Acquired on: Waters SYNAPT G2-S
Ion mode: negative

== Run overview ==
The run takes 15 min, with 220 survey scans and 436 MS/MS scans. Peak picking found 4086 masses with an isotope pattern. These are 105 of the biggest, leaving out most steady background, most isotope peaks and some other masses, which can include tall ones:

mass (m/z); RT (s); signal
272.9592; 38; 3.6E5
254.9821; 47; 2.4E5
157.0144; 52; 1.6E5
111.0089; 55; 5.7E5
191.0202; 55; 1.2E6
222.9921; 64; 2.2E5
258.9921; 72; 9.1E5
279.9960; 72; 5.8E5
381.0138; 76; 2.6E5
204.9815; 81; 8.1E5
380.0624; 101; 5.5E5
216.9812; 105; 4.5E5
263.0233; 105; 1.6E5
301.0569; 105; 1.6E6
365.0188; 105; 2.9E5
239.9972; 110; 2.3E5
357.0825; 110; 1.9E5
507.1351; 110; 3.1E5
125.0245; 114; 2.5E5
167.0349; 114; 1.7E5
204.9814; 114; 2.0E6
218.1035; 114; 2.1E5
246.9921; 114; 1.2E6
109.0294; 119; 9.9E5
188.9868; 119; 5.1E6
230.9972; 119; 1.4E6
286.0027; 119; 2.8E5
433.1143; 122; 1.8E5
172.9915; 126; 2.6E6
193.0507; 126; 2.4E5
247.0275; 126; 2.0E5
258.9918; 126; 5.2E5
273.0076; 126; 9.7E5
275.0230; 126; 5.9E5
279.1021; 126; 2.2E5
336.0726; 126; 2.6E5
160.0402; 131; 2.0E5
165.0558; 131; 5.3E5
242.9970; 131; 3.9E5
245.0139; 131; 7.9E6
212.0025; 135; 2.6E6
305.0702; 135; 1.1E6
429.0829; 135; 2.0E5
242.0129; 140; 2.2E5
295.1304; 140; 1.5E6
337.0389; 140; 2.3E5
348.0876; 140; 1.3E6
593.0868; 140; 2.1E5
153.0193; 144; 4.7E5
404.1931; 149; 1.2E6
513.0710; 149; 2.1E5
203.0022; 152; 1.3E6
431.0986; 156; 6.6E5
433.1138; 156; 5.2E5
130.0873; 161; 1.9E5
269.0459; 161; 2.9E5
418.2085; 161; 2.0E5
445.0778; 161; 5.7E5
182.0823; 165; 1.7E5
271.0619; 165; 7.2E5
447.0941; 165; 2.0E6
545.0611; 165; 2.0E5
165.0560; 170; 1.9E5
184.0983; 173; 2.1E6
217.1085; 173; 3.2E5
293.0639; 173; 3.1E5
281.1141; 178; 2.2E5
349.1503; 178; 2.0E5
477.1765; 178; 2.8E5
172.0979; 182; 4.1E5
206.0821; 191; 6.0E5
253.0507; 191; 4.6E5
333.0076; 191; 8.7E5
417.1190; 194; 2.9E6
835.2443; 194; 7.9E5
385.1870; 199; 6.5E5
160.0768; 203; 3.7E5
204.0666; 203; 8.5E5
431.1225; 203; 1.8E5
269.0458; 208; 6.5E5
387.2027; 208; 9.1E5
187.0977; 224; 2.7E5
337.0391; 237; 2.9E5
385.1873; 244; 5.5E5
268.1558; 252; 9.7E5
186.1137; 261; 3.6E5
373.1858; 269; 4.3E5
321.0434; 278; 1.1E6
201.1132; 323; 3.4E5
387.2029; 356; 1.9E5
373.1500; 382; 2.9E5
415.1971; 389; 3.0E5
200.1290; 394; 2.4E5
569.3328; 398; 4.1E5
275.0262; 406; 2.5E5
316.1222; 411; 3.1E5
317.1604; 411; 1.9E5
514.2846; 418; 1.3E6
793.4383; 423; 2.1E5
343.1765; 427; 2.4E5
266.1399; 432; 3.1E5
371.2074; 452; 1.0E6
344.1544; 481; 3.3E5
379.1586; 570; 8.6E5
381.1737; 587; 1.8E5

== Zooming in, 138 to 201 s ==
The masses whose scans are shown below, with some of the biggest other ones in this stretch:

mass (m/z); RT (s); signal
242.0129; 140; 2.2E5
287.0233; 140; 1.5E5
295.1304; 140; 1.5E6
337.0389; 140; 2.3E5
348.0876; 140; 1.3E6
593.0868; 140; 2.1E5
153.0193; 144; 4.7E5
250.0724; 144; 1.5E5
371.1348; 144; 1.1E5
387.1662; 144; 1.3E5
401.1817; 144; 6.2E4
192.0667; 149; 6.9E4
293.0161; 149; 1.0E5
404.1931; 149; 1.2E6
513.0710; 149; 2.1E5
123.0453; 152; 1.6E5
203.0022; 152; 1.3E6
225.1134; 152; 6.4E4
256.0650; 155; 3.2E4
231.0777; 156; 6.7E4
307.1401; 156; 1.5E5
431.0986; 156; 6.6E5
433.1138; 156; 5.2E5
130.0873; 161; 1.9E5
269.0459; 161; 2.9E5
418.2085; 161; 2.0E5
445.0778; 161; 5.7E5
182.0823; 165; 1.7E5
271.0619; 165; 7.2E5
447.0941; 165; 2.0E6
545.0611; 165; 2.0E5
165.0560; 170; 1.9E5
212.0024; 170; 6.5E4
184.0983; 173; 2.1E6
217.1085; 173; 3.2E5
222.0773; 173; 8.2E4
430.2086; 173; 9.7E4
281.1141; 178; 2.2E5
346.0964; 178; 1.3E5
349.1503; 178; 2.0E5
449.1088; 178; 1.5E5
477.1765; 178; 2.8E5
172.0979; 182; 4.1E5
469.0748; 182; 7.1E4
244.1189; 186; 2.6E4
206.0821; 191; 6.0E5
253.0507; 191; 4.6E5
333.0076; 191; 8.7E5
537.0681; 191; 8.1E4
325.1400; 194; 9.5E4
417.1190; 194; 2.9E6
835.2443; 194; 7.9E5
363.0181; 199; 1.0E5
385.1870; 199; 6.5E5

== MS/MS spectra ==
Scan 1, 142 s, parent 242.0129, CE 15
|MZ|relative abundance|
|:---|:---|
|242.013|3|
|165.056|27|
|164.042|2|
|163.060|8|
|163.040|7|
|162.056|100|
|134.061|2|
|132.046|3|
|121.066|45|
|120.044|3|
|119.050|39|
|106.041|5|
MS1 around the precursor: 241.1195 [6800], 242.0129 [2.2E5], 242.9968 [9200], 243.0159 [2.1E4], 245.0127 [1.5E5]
Ion C9H8NO5S-, likely [M-H]- of C9H9NO5S; structure open. Estimated probability 0.98. Likely class: Organic sulfuric acids and derivatives.
Peak assignments: 119.050: C8H7O- | 162.056: C9H8NO2- (loss of SO3) | 163.040: C9H7O3- (loss of HNO2S) | 242.013: precursor

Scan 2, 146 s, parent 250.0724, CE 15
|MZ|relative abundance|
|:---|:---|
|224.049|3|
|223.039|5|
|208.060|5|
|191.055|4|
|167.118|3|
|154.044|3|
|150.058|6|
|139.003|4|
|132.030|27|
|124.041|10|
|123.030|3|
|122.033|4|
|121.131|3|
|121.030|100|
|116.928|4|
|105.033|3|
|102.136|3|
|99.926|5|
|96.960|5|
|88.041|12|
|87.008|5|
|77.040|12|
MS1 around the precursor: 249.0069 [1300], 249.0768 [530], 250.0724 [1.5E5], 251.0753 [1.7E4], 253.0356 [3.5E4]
Best ion formula, uncertain: C12H12NO5-. Estimated probability 0.70.
Peak assignments: 77.040: C6H5- | 87.008: C3H3O3- | 88.041: C3H6NO2- | 121.030: C7H5O2- | 124.041: C6H6NO2- | 132.030: C4H6NO4- | 150.058: C8H8NO2- | 208.060: C10H10NO4- (loss of C2H2O)

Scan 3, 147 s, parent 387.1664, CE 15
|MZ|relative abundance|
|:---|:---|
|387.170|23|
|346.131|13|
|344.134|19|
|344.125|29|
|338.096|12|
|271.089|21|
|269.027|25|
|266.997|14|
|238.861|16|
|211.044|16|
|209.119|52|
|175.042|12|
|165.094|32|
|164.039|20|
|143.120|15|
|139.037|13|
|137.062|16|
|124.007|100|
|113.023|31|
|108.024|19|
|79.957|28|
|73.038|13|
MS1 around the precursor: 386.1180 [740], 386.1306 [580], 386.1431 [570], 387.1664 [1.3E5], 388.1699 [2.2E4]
Best ion formula, uncertain: C18H27O9-. A better scan would help confirm this. Much of the strong signal is not assigned to this ion.

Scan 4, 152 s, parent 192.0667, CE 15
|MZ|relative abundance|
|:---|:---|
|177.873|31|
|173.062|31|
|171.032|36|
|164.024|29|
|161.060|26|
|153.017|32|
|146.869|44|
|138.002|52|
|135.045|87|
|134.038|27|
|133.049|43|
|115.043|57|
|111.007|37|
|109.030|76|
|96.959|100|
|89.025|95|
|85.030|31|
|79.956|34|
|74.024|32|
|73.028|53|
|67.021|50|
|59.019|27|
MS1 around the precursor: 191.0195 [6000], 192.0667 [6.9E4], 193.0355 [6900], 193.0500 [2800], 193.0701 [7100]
Best ion formula, uncertain: C10H10NO3-.

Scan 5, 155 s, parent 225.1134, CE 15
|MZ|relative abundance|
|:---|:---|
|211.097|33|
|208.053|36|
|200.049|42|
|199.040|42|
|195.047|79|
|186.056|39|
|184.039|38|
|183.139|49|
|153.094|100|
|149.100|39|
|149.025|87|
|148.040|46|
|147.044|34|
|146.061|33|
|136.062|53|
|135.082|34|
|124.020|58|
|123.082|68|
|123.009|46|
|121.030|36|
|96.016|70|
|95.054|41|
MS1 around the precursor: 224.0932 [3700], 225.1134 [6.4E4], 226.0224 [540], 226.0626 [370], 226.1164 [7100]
Best ion formula, uncertain: C12H17O4-. Much of the strong signal is not assigned to this ion.

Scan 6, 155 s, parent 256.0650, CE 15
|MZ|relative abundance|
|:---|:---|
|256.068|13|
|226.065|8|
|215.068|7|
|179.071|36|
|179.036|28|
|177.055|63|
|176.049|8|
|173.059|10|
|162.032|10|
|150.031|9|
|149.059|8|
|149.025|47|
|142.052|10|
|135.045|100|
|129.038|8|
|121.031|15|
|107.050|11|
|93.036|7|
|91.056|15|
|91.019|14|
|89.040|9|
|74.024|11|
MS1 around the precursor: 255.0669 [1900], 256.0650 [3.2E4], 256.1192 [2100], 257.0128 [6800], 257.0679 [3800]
C11H14NO4S- fits the precursor's mass; [M-H]- of C11H15NO4S. Structure not assigned.
Peak assignments: 74.024: C2H4NO2- | 89.040: C7H5- | 91.056: C7H7- | 93.036: C6H5O- | 107.050: C7H7O- | 121.031: C7H5O2- | 129.038: C6H9OS- | 135.045: C8H7O2- | 142.052: C6H8NO3- | 149.025: C8H5O3- | 149.059: C9H9O2- | 177.055: C10H9O3- (loss of CH5NOS) | 179.036: C9H7O4- (loss of C2H7NS) | 179.071: C10H11O3- (loss of CH3NOS)

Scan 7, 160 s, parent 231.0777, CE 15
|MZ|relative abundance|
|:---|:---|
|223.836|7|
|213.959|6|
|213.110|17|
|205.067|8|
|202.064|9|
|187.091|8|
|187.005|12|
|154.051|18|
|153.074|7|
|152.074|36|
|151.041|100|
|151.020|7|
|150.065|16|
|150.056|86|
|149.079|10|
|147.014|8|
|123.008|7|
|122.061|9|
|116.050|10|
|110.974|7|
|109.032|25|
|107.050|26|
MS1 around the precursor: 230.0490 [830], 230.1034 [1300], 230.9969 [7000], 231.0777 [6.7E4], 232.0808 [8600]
Best ion formula, uncertain: C12H11N2O3-. Estimated probability 0.58.
Peak assignments: 107.050: C7H7O- | 116.050: C8H6N- | 122.061: C7H8NO- | 150.056: C8H8NO2- (loss of C4H3NO) | 151.041: C8H7O3- (loss of C4H4N2) | 154.051: C7H8NO3- (loss of C5H3N)

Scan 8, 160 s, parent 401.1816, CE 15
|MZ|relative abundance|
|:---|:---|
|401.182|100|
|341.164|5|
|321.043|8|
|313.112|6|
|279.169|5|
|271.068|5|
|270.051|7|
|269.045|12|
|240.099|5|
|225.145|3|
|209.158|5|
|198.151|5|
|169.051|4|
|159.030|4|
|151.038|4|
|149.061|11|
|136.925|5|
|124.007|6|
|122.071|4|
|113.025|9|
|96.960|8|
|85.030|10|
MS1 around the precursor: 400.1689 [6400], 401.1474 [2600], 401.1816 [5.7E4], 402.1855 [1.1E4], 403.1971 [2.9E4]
By mass alone: 113.025 C5H5O3-, 85.030 C4H5O2-. No confident formula. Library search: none.

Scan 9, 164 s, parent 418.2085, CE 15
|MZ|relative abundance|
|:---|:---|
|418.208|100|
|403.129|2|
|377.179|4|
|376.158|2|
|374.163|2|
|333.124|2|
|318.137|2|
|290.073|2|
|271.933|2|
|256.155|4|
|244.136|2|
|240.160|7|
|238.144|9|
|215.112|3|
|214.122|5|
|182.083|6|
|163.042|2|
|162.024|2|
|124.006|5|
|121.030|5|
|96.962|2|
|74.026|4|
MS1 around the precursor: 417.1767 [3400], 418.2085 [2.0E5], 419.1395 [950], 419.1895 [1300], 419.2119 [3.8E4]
Precursor loses C6H10O5 to 256.155, C6H12O6 to 238.144. By mass alone: 74.026 C2H4NO2-. No confident formula. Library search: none.

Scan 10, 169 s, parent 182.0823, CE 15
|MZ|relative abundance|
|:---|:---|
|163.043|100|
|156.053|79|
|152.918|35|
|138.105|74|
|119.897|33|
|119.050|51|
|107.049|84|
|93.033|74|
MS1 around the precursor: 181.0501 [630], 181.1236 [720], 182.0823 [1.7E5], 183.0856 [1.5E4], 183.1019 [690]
Best ion formula, uncertain: C9H12NO3-. Much of the strong signal is not assigned to this ion.

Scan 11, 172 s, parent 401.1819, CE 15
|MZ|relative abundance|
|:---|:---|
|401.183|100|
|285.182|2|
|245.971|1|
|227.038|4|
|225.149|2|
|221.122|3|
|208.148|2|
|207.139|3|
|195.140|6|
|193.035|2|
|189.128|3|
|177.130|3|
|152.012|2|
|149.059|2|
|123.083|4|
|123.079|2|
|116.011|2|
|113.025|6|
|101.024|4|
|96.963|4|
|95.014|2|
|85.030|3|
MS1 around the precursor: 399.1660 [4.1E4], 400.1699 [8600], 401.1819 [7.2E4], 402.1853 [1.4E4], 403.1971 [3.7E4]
Best ion formula, uncertain: C19H29O9-. Estimated probability 0.63.
Peak assignments: 85.030: C4H5O2- | 95.014: C5H3O2- | 101.024: C4H5O3- | 113.025: C5H5O3- | 177.130: C12H17O- | 189.128: C13H17O- | 193.035: C6H9O7- | 195.140: C12H19O2- | 207.139: C13H19O2- | 225.149: C13H21O3- | 401.183: precursor
Ranked candidates for C19H30O9 [M-H]-: CC(CCC1C(C(=O)O)=CC(=O)CC1(C)C)OC1OC(CO)C(O)C(O)C1O (14%) | none of these (86%)

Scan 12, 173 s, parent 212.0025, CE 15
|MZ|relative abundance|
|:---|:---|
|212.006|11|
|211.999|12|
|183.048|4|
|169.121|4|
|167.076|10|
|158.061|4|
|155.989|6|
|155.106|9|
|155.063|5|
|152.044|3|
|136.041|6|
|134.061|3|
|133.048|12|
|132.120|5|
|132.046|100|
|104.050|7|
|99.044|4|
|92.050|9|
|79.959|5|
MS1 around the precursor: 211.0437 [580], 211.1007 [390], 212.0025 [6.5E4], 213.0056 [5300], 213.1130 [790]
[M-H]- of C8H7NO4S; best candidate, uncertain: Indoxyl sulfate, O=S(=O)(O)Oc1c[nH]c2ccccc12. A better scan would help confirm this. Estimated probability 0.68.
Peak assignments: 92.050: C6H6N- | 104.050: C7H6N- | 132.046: C8H6NO- (loss of SO3) | 136.041: C7H6NO2- (loss of CO2S)
Ranked candidates for C8H7NO4S [M-H]-: Indoxyl sulfate, O=S(=O)(O)Oc1c[nH]c2ccccc12 (68%) | none of these (32%)

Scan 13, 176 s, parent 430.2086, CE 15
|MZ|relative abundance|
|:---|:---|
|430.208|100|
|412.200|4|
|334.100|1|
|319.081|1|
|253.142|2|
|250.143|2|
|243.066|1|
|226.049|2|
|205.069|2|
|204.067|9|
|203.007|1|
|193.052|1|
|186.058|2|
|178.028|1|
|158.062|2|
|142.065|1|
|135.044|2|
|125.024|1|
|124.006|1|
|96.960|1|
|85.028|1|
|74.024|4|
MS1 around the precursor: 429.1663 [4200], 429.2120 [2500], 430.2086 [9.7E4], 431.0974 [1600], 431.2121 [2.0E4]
Precursor loses H2O to 412.200, C6H12O6 to 250.143. By mass alone: 74.024 C2H4NO2-. No confident formula. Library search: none.

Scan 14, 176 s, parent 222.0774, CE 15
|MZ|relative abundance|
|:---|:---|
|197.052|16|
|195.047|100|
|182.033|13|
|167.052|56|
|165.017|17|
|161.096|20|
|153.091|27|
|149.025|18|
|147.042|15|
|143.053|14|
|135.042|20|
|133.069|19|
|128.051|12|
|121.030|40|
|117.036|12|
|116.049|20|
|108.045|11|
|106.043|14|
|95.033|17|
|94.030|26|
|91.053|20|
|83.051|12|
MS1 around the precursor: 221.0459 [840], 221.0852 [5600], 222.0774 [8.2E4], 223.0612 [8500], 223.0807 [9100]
Composition C11H12NO4-; not identified further. A better scan would help confirm this. Much of the strong signal is not assigned to this ion.

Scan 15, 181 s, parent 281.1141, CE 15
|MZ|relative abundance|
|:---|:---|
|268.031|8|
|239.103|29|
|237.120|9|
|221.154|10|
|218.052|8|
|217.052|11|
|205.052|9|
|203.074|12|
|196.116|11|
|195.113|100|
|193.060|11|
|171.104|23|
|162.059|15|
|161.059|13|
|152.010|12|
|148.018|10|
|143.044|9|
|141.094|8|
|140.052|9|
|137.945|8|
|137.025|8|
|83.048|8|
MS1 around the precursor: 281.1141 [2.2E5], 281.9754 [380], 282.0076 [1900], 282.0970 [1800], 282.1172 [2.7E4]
Precursor loses C2H2O to 239.103, C3H2O3 to 195.113. Ranked ion formulas (unconfirmed): C13H17N2O5-, score 0.67. Top candidate: [M-H]- of C13H18N2O5. If C13H17N2O5-: fragments: 239.103 C11H15N2O4-, 217.052 C12H9O4-, 205.052 C11H9O4-, 195.113 C10H15N2O2-, 171.104 C9H15O3-, 140.052 C10H6N-, 137.025 C7H5O3-. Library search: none.

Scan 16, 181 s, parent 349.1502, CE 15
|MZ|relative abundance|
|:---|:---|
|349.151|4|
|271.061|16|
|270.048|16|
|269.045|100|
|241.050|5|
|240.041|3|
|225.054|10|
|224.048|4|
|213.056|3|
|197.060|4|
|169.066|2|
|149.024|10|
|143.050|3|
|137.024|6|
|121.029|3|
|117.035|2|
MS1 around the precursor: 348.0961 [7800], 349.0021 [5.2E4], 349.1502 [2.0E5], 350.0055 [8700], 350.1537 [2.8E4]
Ranked ion formulas (unconfirmed): C16H21N4O5-, score 0.17. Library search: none.

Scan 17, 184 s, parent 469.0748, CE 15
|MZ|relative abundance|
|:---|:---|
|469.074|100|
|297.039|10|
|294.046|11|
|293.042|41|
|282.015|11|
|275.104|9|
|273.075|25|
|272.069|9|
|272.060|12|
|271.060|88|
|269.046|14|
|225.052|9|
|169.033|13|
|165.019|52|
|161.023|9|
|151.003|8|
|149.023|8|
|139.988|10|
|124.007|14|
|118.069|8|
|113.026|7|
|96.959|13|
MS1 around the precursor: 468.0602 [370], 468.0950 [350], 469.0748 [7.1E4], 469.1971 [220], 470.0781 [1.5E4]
Precursor loses C6H8O6 to 293.042. By mass alone: 113.026 C5H5O3-. No confident formula. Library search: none.

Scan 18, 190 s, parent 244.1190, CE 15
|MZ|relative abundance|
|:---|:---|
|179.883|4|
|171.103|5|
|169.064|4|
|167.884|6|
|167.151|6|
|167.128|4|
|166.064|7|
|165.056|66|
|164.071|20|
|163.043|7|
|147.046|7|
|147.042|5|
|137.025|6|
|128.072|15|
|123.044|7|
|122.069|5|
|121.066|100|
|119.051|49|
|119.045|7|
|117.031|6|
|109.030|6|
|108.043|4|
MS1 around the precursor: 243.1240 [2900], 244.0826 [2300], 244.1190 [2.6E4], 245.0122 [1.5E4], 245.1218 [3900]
Ranked ion formulas (unconfirmed): C11H18NO5-, score 0.88. Top candidate: [M-H]- of C11H19NO5. If C11H18NO5-: fragments: 171.103 C9H15O3-, 165.056 C9H9O3-, 164.071 C9H10NO2-, 147.046 C9H7O2-, 128.072 C6H10NO2-, 123.044 C7H7O2-, 121.066 C8H9O-, 119.051 C8H7O-, 109.030 C6H5O2-. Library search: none.

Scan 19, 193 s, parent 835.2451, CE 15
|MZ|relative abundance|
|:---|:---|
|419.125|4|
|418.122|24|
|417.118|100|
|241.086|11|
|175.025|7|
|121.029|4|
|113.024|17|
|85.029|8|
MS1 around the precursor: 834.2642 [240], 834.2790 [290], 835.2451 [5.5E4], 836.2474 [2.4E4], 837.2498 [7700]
Composition C42H43O18-; not identified further. Estimated probability 0.97.
Peak assignments: 85.029: C4H5O2- | 113.024: C5H5O3- | 121.029: C7H5O2- | 175.025: C6H7O6- | 241.086: C15H13O3- | 417.118: C21H21O9-

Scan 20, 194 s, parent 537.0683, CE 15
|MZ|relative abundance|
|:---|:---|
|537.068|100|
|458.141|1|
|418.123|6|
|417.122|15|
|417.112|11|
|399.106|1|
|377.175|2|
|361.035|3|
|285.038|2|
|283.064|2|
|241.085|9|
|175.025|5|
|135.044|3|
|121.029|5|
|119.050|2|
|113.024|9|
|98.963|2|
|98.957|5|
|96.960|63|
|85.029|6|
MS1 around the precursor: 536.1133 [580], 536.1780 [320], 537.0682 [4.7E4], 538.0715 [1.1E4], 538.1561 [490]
Ranked ion formulas (unconfirmed): C17H22N4O12PS-, score 0.69. Top candidate: [M-H]- of C17H23N4O12PS. If C17H22N4O12PS-: assigned product ions: 417.122 C15H22N4O8P-, 113.024 C5H5O3-, 96.960 HO4S-, 85.029 C4H5O2-. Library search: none.

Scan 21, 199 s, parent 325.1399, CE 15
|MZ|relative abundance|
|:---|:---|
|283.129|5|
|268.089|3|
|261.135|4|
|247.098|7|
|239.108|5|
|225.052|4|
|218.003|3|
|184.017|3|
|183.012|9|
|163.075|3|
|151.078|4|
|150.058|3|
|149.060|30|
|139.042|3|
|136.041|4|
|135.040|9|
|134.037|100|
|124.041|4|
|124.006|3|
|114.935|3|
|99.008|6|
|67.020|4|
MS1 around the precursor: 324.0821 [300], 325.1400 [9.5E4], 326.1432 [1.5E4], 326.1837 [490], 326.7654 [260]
Ranked ion formulas (unconfirmed): C15H21N2O6-, score 0.43. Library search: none.

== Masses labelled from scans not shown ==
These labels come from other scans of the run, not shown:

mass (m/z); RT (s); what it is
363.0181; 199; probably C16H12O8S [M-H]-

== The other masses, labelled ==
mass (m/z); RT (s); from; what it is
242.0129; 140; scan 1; probably C9H9NO5S [M-H]-
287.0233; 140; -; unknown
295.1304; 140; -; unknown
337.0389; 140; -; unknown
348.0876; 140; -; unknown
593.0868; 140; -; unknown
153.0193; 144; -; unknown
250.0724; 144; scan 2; tentatively C12H12NO5-
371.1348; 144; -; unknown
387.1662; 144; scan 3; tentatively C18H27O9- (the spectrum may be mixed)
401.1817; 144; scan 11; tentatively C19H29O9-
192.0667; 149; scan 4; tentatively C10H10NO3-
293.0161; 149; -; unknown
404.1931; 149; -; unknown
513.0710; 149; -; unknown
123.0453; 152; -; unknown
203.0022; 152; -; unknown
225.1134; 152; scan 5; tentatively C12H17O4- (the spectrum may be mixed)
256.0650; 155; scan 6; probably C11H15NO4S [M-H]-
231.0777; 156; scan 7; tentatively C12H11N2O3-
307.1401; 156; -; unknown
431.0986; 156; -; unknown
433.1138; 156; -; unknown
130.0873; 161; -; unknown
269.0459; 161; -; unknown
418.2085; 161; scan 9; unknown
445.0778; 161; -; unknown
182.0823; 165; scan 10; tentatively C9H12NO3- (the spectrum may be mixed)
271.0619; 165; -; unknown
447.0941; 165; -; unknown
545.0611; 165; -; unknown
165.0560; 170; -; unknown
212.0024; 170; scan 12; tentatively Indoxyl sulfate, C8H7NO4S [M-H]-
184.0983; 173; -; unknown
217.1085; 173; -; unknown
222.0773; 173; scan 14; probably C11H12NO4- (the spectrum may be mixed)
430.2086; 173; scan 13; unknown
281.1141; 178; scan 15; unknown
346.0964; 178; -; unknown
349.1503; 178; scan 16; unknown
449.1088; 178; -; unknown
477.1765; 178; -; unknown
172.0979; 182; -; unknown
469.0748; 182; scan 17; unknown
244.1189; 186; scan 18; unknown
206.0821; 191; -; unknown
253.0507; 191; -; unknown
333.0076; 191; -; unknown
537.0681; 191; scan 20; unknown
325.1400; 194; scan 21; unknown
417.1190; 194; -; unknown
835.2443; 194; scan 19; C42H43O18-
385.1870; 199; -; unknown